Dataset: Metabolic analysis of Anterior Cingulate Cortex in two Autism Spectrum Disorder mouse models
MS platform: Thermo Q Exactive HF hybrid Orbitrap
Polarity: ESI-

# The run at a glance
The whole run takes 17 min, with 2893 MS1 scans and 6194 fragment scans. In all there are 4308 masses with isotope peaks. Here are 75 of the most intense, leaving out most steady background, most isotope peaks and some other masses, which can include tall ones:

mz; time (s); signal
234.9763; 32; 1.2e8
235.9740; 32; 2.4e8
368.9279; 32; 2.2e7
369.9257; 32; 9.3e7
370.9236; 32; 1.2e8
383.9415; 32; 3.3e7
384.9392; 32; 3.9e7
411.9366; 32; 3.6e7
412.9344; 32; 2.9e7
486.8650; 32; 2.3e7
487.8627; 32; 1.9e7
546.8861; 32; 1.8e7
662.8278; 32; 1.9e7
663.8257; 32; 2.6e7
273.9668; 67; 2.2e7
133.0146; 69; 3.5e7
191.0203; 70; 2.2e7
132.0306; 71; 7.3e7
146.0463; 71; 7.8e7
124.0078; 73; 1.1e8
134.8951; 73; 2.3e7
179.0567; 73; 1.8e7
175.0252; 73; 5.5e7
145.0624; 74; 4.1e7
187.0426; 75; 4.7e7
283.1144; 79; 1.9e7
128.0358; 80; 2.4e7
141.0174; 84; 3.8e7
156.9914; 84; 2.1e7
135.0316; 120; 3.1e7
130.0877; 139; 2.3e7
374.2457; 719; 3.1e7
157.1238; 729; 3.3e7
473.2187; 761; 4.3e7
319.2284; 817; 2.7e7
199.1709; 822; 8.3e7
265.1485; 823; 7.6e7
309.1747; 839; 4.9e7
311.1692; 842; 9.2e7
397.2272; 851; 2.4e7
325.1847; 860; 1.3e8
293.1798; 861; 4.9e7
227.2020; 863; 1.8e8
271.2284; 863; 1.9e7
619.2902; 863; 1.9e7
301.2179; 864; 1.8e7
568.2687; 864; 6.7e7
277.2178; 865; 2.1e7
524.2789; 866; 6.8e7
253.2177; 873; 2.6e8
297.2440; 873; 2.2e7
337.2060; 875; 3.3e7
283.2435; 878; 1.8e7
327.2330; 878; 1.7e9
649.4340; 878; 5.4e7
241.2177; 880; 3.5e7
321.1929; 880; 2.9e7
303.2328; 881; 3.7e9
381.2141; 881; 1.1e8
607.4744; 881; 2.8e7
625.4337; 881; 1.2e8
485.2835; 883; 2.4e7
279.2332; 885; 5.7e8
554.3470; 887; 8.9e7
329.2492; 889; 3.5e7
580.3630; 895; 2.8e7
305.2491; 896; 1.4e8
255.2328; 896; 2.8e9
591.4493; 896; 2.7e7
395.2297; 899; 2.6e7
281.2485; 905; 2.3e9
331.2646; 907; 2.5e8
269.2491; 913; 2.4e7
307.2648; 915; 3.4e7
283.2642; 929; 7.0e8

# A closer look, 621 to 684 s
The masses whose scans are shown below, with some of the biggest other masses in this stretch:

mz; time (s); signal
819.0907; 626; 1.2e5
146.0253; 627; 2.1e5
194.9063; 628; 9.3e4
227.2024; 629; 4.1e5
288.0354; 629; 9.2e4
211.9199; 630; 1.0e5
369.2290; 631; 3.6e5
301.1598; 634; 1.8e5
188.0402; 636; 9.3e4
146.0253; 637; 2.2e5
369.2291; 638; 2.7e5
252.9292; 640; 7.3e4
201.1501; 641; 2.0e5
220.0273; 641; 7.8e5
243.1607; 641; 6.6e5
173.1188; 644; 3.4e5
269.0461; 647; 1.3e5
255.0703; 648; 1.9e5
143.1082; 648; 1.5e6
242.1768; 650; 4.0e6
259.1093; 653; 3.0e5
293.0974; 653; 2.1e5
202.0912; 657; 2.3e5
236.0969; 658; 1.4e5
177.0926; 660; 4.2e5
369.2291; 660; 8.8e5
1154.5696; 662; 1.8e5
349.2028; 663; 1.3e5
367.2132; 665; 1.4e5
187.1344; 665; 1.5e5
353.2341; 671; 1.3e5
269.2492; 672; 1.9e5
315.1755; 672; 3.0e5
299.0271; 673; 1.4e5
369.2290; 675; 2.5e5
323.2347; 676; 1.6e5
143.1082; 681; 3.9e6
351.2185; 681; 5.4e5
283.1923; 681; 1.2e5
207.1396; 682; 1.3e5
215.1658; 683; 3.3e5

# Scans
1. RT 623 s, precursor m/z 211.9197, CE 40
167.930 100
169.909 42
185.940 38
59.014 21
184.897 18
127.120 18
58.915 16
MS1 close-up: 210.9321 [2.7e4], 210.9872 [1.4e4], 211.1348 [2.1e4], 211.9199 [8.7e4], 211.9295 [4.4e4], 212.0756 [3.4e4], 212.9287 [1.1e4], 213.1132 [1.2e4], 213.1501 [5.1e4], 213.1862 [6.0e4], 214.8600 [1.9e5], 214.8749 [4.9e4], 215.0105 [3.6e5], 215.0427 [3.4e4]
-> Reads as inorganic or metal-containing ion.

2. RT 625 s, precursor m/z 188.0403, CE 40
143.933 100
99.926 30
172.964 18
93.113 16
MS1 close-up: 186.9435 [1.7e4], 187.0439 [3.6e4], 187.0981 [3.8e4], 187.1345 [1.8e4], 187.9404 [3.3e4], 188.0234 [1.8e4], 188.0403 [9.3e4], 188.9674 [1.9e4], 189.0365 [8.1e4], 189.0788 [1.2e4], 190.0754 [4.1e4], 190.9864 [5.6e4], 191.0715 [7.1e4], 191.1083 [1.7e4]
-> Reads as inorganic or metal-containing ion.

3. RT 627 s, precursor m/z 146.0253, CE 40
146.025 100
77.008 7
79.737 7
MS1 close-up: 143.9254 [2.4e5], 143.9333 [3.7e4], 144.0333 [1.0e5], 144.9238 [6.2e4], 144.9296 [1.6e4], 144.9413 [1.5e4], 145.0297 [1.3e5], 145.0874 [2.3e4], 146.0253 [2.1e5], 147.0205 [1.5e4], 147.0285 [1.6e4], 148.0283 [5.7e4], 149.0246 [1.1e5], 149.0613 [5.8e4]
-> Ion formula probably C8H4NO2-. A better scan would help confirm this.

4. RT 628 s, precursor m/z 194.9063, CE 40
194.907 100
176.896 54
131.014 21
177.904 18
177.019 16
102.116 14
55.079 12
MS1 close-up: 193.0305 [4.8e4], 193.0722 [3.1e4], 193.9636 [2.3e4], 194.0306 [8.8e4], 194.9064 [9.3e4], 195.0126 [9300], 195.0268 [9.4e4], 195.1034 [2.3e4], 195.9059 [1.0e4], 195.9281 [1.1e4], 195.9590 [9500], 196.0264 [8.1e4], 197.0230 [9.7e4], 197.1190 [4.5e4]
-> Reads as inorganic or metal-containing ion. A better scan would help confirm this. The spectrum may be mixed.

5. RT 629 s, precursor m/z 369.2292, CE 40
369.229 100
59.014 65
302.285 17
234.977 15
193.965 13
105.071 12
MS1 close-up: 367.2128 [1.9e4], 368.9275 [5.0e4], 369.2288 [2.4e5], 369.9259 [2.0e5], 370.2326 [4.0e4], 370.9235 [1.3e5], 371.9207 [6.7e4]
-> The ion is C20H33O6-.
Peaks:
- 59.014 C2H3O2-
- 105.071 C8H9-
- 369.229 C20H33O6- (precursor)

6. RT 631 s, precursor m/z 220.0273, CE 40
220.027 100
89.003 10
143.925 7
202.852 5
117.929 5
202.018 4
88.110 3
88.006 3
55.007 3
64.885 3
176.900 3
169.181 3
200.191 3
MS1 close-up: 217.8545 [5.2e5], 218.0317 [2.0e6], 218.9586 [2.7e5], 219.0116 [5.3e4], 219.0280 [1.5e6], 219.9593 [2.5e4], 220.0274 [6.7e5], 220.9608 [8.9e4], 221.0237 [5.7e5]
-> Reads as inorganic or metal-containing ion. A better scan would help confirm this.

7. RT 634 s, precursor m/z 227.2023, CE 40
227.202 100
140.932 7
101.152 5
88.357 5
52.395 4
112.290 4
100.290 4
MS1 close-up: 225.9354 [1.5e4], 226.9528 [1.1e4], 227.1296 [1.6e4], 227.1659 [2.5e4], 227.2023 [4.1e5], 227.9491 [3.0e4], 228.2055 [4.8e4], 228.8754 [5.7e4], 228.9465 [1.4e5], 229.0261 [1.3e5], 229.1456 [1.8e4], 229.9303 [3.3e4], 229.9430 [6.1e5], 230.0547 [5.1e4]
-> Ion formula probably C14H27O2-. A better scan would help confirm this.

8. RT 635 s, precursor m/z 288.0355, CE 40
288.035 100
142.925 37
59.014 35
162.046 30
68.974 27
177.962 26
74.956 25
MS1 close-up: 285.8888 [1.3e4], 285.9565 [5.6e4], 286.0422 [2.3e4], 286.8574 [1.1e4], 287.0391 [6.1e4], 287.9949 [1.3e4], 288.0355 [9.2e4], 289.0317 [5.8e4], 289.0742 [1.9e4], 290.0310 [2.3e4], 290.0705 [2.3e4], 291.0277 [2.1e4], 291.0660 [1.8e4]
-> Reads as inorganic or metal-containing ion.

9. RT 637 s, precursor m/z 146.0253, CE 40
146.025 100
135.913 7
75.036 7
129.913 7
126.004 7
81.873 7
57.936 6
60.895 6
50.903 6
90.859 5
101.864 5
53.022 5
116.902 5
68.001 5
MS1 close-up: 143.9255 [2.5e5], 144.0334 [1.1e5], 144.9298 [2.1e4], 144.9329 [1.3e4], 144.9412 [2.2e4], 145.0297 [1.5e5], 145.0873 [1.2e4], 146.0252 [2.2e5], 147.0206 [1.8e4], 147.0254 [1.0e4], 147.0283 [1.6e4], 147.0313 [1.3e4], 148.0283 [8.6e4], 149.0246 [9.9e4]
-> Ion formula probably C8H4NO2-. A better scan would help confirm this.

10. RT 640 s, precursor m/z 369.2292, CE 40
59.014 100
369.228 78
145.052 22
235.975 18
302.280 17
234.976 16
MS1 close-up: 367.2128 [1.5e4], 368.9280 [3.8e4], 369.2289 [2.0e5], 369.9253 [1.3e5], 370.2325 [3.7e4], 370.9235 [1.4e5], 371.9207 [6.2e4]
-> Ion formula probably C20H33O6-. A better scan would help confirm this.
Peaks:
- 59.014 C2H3O2-
- 145.052 C6H9O4-
- 369.228 C20H33O6- (precursor)

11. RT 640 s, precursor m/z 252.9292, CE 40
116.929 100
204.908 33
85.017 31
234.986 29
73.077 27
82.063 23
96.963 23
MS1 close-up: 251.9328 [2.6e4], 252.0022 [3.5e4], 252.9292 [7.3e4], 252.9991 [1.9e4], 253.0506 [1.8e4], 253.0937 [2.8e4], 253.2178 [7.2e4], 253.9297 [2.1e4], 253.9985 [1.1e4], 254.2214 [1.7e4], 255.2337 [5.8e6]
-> Reads as inorganic or metal-containing ion. The spectrum may be mixed.

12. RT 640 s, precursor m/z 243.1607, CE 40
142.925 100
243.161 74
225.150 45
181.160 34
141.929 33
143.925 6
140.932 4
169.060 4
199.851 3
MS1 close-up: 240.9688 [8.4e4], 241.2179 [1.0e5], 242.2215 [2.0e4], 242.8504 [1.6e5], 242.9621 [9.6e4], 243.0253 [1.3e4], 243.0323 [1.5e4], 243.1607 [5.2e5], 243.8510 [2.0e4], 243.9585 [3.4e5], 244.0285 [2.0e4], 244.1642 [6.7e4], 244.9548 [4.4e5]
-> The ion is C13H23O4-.

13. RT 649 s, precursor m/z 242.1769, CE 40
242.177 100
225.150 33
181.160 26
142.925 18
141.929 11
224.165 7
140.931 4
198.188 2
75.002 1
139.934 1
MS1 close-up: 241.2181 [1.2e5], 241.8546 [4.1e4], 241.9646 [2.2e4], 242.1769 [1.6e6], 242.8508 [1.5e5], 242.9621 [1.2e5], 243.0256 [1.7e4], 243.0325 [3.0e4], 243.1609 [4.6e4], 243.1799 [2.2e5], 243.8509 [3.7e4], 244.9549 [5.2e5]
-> Ion C13H24NO3-, likely [M-H]- of C13H25NO3; structure open.
Peaks:
- 181.160 C12H21O- loss of CH3NO2
- 224.165 C13H22NO2- loss of H2O
- 225.150 C13H21O3- loss of NH3
- 242.177 C13H24NO3- (precursor)
Candidates for C13H25NO3 [M-H]-, with the chance of each:
- 17% 13-amino-13-oxotridecanoic acid, NC(=O)CCCCCCCCCCCC(=O)O (in silico)
- 83% other

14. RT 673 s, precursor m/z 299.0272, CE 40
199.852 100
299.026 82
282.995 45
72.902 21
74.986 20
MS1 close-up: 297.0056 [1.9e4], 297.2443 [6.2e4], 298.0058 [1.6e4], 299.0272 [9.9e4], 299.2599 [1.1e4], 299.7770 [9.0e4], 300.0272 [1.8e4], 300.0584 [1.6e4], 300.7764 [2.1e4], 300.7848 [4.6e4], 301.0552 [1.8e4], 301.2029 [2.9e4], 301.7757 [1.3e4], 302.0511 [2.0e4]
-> Reads as inorganic or metal-containing ion. The spectrum may be mixed.

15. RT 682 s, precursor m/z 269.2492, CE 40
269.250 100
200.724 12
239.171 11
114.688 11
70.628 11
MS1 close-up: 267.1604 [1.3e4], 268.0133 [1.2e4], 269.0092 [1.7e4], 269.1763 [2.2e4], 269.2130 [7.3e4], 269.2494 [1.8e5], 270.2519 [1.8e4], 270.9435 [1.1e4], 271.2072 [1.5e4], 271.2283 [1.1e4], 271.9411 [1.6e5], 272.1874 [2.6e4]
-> The ion is C17H33O2-. A better scan would help confirm this.

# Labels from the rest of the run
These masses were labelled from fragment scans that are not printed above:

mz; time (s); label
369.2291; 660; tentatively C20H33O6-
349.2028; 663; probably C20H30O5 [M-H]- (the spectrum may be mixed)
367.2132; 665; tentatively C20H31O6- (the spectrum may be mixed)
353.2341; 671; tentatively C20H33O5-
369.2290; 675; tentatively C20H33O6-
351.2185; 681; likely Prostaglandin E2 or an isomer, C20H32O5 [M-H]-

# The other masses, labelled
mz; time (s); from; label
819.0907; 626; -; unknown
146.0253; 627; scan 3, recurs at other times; tentatively C8H4NO2- (perhaps background, or a peak's tail)
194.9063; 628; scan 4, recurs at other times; probably an inorganic or metal-containing ion (perhaps background, or a peak's tail)
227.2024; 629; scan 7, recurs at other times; tentatively C14H27O2- (perhaps background, or a peak's tail)
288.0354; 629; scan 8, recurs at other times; probably an inorganic or metal-containing ion (perhaps background, or a peak's tail)
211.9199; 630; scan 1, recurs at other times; probably an inorganic or metal-containing ion (perhaps background, or a peak's tail)
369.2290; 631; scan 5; C20H33O6-
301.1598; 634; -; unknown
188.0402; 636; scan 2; probably an inorganic or metal-containing ion
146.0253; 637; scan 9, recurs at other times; tentatively C8H4NO2- (perhaps background, or a peak's tail)
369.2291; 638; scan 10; tentatively C20H33O6-
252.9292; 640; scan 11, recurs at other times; probably an inorganic or metal-containing ion (perhaps background, or a peak's tail)
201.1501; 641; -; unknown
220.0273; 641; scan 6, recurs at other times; probably an inorganic or metal-containing ion (perhaps background, or a peak's tail)
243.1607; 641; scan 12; probably C13H23O4-
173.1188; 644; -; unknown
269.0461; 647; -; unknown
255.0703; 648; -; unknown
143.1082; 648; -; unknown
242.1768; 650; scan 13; probably C13H25NO3 [M-H]-
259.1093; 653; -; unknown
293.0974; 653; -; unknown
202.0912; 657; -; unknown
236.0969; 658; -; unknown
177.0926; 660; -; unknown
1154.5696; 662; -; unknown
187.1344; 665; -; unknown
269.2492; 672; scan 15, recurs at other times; probably C17H33O2- (perhaps background, or a peak's tail)
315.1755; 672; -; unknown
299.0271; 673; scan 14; probably an inorganic or metal-containing ion
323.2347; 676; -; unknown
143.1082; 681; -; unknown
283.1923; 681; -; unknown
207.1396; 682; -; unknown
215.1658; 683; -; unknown